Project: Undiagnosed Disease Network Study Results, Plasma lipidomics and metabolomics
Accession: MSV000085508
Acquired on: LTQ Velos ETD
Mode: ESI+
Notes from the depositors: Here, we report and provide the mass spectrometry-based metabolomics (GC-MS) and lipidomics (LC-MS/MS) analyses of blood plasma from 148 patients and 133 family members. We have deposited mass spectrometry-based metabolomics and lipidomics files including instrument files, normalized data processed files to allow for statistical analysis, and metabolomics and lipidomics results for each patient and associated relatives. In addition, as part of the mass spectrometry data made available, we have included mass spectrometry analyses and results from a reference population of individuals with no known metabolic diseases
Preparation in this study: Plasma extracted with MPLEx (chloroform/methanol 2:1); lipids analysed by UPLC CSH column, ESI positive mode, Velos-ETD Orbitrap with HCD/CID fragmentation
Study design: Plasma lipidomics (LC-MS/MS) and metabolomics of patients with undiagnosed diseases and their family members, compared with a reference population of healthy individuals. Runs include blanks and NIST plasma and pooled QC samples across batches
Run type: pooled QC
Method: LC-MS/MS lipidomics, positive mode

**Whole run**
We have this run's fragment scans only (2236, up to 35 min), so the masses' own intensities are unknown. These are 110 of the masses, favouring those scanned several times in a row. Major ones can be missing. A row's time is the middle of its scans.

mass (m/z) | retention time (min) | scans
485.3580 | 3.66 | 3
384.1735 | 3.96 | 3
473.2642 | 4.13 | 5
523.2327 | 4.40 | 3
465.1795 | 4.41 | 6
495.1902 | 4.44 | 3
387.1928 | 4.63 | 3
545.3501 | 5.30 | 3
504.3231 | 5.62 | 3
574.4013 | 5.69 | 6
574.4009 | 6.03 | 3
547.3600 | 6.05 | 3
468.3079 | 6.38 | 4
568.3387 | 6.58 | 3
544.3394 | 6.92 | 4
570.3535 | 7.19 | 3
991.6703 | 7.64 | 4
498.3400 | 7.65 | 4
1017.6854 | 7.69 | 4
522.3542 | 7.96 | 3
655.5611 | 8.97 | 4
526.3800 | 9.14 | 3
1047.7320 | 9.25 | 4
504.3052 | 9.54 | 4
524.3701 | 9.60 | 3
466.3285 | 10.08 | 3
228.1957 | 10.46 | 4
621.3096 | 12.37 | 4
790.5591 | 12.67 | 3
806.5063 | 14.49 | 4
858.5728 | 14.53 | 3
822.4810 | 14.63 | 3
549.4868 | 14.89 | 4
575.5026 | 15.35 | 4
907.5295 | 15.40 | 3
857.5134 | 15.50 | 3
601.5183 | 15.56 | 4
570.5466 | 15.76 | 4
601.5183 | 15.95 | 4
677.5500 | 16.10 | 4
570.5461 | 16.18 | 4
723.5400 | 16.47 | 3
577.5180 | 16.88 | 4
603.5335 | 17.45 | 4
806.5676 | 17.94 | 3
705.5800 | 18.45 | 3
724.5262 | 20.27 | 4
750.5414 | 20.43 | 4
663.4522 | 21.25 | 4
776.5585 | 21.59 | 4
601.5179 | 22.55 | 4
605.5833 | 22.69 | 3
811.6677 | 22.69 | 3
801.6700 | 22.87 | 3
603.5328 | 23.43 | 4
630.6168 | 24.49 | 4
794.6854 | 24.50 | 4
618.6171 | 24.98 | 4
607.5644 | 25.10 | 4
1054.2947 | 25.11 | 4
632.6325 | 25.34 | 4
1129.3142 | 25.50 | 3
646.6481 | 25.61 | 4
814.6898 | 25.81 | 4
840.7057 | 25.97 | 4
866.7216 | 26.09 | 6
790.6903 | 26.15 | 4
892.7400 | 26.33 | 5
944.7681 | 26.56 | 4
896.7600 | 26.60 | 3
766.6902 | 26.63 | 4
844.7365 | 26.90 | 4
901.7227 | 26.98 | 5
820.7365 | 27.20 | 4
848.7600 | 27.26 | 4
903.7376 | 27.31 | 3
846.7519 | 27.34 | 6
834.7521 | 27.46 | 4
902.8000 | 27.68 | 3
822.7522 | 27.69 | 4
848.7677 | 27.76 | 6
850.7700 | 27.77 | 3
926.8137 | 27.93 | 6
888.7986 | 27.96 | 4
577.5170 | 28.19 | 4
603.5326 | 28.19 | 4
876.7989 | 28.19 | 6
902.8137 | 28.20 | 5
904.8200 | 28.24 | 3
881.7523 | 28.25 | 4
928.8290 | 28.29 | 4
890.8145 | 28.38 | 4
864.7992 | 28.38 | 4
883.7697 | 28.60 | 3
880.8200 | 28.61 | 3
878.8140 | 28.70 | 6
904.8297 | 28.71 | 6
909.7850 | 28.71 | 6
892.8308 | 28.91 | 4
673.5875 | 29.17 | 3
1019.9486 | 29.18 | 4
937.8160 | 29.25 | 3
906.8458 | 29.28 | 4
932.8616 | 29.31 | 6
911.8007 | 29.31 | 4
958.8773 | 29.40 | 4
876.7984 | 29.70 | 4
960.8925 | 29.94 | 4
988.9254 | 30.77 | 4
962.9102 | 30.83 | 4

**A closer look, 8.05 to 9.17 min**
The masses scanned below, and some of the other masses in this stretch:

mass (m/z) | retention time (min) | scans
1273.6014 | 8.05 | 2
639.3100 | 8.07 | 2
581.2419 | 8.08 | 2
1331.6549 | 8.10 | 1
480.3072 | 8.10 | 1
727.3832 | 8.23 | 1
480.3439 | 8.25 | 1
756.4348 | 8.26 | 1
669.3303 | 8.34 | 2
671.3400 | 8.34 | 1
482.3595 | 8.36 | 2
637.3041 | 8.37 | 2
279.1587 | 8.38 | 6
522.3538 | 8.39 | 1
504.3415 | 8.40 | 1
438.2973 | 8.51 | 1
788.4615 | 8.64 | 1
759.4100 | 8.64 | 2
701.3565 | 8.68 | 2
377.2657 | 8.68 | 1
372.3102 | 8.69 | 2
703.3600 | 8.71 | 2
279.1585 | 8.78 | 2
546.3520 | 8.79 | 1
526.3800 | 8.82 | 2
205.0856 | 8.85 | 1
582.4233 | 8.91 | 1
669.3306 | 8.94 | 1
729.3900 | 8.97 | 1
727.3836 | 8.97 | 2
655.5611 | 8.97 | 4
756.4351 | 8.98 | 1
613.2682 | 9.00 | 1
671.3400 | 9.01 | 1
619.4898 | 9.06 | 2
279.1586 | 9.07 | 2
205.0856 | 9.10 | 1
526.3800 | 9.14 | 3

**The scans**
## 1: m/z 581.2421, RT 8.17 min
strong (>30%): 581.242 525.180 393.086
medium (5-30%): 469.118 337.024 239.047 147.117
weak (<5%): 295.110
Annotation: Losses from the precursor: C4H8 to 525.180. By mass alone: 147.117 C11H15+.

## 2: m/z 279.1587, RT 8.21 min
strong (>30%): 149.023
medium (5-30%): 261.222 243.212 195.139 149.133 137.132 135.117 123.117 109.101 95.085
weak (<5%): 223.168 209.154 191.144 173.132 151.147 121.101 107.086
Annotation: C16H23O4+; most likely C16H22O4 as [M+H]+. No structure assigned. (p = 0.90). Class: Benzene and substituted derivatives.
Peaks:
  m/z 195.139 C12H19O2+ (loss of C4H4O2)
  m/z 173.132 C13H17+ (loss of C3H6O4)
  m/z 149.023 C8H5O3+ (loss of C8H18O)
  m/z 137.132 C10H17+ (loss of C6H6O4)
  m/z 135.117 C10H15+ (loss of C6H8O4)
  m/z 123.117 C9H15+ (loss of C7H8O4)
  m/z 109.101 C8H13+ (loss of C8H10O4)
  m/z 95.085 C7H11+ (loss of C9H12O4)

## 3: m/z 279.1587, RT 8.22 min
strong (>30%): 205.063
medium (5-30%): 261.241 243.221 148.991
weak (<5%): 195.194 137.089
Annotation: The ion is C16H23O4+. This scan alone may not settle the call. Much of the strong signal is not assigned to this ion.

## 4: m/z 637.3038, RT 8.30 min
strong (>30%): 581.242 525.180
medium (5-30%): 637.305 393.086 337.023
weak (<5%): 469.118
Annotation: Ranked ion formulas (unconfirmed): C29H49O15+ 0.72; C28H46N4NaO11+ 0.10. If right, neutral C29H48O15, [M+H]+. If C29H49O15+: assigned ions: 581.242 C25H41O15+, 525.180 C21H33O15+, 469.118 C17H25O15+, 393.086 C11H21O15+. Losses from the precursor: C4H8 to 581.242.

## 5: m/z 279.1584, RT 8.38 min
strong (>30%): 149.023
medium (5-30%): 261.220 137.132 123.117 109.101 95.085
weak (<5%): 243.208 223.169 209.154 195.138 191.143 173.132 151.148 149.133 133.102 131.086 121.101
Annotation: C16H23O4+; most likely C16H22O4 as [M+H]+. No structure assigned. (p = 0.91). Class: Benzene and substituted derivatives.
Peaks:
  m/z 209.154 C13H21O2+ (loss of C3H2O2)
  m/z 195.138 C12H19O2+ (loss of C4H4O2)
  m/z 173.132 C13H17+ (loss of C3H6O4)
  m/z 149.023 C8H5O3+ (loss of C8H18O)
  m/z 137.132 C10H17+ (loss of C6H6O4)
  m/z 123.117 C9H15+ (loss of C7H8O4)
  m/z 121.101 C9H13+ (loss of C7H10O4)
  m/z 109.101 C8H13+ (loss of C8H10O4)
  m/z 95.085 C7H11+ (loss of C9H12O4)

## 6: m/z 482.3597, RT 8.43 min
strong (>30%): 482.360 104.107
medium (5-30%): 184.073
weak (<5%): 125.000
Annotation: Probably LPC O-16:0, C24H52NO6P, as [M+H]+. (p = 0.84).
Peaks:
  m/z 482.360 C24H53NO6P+ (precursor)
  m/z 184.073 C5H15NO4P+
  m/z 104.107 C5H14NO+

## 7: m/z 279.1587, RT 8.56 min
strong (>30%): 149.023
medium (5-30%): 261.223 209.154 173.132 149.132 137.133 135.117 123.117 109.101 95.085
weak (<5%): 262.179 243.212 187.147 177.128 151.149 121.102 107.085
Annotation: C16H23O4+; most likely C16H22O4 as [M+H]+. No structure assigned. (p = 0.99). Class: Benzene and substituted derivatives.
Peaks:
  m/z 209.154 C13H21O2+ (loss of C3H2O2)
  m/z 173.132 C13H17+ (loss of C3H6O4)
  m/z 151.149 C11H19+ (loss of C5H4O4)
  m/z 149.132 C11H17+ (loss of C5H6O4)
  m/z 149.023 C8H5O3+ (loss of C8H18O)
  m/z 137.133 C10H17+ (loss of C6H6O4)
  m/z 135.117 C10H15+ (loss of C6H8O4)
  m/z 123.117 C9H15+ (loss of C7H8O4)
  m/z 121.102 C9H13+ (loss of C7H10O4)
  m/z 109.101 C8H13+ (loss of C8H10O4)
  m/z 95.085 C7H11+ (loss of C9H12O4)

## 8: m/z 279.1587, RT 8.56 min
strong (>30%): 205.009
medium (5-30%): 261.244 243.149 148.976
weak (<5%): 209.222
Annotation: The ion is C16H23O4+. This scan alone may not settle the call. Much of the strong signal is not assigned to this ion.

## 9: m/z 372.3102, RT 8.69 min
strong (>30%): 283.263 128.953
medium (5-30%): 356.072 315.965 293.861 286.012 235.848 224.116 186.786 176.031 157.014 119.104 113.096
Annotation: The ion is C21H42NO4+.

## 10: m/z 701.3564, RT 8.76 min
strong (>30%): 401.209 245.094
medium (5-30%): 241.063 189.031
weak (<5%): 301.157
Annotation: Ion formula probably C35H59O10P2+. (p = 0.75).
Peaks:
  m/z 401.209 C20H34O6P+
  m/z 245.094 C11H18O4P+
  m/z 241.063 C11H14O4P+
  m/z 189.031 C7H10O4P+

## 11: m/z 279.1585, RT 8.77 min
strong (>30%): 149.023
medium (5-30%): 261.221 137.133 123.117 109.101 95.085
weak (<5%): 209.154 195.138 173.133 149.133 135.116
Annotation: C16H23O4+; most likely C16H22O4 as [M+H]+. No structure assigned. (p = 0.94). Class: Benzene and substituted derivatives.
Peaks:
  m/z 149.133 C11H17+ (loss of C5H6O4)
  m/z 149.023 C8H5O3+ (loss of C8H18O)
  m/z 137.133 C10H17+ (loss of C6H6O4)
  m/z 123.117 C9H15+ (loss of C7H8O4)
  m/z 109.101 C8H13+ (loss of C8H10O4)
  m/z 95.085 C7H11+ (loss of C9H12O4)

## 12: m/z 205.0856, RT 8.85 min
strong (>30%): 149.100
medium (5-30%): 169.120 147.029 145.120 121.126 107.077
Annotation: Ion formula probably C12H13O3+. This scan alone may not settle the call. Much of the strong signal is not assigned to this ion.

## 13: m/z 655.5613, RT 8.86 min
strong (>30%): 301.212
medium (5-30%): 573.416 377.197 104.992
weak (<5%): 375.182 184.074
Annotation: Ion formula probably C38H75N2O6+. This scan alone may not settle the call. (p = 0.74).
Peaks:
  m/z 301.212 C15H29N2O4+

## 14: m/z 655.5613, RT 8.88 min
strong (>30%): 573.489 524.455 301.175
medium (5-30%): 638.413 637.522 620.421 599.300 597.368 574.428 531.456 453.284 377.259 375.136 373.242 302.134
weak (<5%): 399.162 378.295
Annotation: Ion formula probably C38H75N2O6+. This scan alone may not settle the call. (p = 0.73).
Peaks:
  m/z 573.489 C37H65O4+
  m/z 301.175 C14H25N2O5+

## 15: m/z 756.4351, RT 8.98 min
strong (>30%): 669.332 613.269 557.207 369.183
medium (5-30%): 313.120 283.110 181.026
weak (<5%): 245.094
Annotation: Ranked ion formulas (unconfirmed): C48H58N3O5+ 0.08.

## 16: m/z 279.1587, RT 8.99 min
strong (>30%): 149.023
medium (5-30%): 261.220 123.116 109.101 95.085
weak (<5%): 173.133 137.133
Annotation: Tentatively Dibutyl phthalate, CCCCOC(=O)c1ccccc1C(=O)OCCCC or a related isomer (C16H22O4, [M+H]+). (p = 0.50). Class: Benzene and substituted derivatives.
Peaks:
  m/z 149.023 C8H5O3+ (loss of C8H18O)
  m/z 137.133 C10H17+ (loss of C6H6O4)
  m/z 123.116 C9H15+ (loss of C7H8O4)
  m/z 109.101 C8H13+ (loss of C8H10O4)
  m/z 95.085 C7H11+ (loss of C9H12O4)

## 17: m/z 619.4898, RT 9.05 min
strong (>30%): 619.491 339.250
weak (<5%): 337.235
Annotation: Ion formula probably C36H68NaO6+. This scan alone may not settle the call. (p = 0.82).
Peaks:
  m/z 619.491 C36H68NaO6+ (precursor)
  m/z 339.250 C18H36NaO4+
  m/z 337.235 C18H34NaO4+

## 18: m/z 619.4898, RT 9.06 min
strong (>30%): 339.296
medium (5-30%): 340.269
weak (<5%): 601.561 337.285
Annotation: Ion formula probably C36H68NaO6+. This scan alone may not settle the call. Much of the strong signal is not assigned to this ion.

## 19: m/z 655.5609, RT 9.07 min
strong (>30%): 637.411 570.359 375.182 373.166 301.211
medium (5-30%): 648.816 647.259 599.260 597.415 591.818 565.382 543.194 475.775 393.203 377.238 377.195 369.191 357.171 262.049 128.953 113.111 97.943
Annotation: Ion formula probably C38H75N2O6+.

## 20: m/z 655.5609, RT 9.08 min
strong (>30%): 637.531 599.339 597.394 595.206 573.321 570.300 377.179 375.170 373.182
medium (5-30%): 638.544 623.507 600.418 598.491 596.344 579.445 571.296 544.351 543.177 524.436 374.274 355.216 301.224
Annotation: Ion formula probably C38H75N2O6+. This scan alone may not settle the call.

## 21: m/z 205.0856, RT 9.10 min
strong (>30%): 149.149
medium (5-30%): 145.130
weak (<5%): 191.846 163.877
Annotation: Ion formula probably C12H13O3+. This scan alone may not settle the call. Much of the strong signal is not assigned to this ion.

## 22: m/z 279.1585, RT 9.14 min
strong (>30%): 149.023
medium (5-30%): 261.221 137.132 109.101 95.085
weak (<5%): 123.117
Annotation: Tentatively Dibutyl phthalate, CCCCOC(=O)c1ccccc1C(=O)OCCCC or a related isomer (C16H22O4, [M+H]+). (p = 0.51). Class: Benzene and substituted derivatives.
Peaks:
  m/z 149.023 C8H5O3+ (loss of C8H18O)
  m/z 137.132 C10H17+ (loss of C6H6O4)
  m/z 123.117 C9H15+ (loss of C7H8O4)
  m/z 109.101 C8H13+ (loss of C8H10O4)
  m/z 95.085 C7H11+ (loss of C9H12O4)

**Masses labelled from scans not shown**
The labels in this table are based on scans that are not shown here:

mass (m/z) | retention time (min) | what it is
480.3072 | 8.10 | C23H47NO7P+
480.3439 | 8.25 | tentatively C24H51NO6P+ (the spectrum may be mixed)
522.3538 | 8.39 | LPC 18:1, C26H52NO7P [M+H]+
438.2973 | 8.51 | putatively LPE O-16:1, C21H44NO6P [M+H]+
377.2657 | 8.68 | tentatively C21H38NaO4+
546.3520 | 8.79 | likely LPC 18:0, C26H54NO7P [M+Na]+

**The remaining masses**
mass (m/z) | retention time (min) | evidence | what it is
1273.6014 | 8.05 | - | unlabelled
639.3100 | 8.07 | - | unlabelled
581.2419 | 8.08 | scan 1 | unlabelled
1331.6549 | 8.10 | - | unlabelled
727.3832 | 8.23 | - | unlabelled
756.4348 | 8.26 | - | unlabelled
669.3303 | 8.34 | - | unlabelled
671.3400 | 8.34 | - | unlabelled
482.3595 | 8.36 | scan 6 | likely LPC O-16:0, C24H52NO6P [M+H]+
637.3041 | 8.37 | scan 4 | unlabelled
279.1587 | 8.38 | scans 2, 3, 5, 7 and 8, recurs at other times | probably C16H22O4 [M+H]+ (perhaps background, or a peak's tail)
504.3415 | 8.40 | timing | probably [M+Na]+ of the molecule that gives 482.3595 (likely LPC O-16:0)
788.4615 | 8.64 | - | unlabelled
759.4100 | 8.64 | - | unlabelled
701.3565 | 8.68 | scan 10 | tentatively C35H59O10P2+
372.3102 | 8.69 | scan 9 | probably C21H42NO4+
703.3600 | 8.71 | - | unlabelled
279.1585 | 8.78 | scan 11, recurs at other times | probably C16H22O4 [M+H]+ (perhaps background, or a peak's tail)
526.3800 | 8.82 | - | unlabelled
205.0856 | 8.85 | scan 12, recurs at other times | tentatively C12H13O3+ (the spectrum may be mixed) (perhaps background, or a peak's tail)
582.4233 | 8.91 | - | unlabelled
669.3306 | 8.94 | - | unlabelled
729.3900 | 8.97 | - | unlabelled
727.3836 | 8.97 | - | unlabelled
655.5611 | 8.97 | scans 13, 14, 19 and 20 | tentatively C38H75N2O6+
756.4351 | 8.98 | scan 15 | unlabelled
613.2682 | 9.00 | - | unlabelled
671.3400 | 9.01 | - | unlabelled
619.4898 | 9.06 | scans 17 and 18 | tentatively C36H68NaO6+
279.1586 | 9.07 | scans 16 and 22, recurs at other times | tentatively Dibutyl phthalate or an isomer, C16H22O4 [M+H]+, usually a lab contaminant (perhaps background, or a peak's tail)
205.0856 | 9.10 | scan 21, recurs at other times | tentatively C12H13O3+ (the spectrum may be mixed) (perhaps background, or a peak's tail)
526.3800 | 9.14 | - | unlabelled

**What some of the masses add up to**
- At 8.36 min, 2 masses probably come from one molecule, likely LPC O-16:0 (C24H52NO6P): 482.3595 [M+H]+ and 504.3415 [M+Na]+.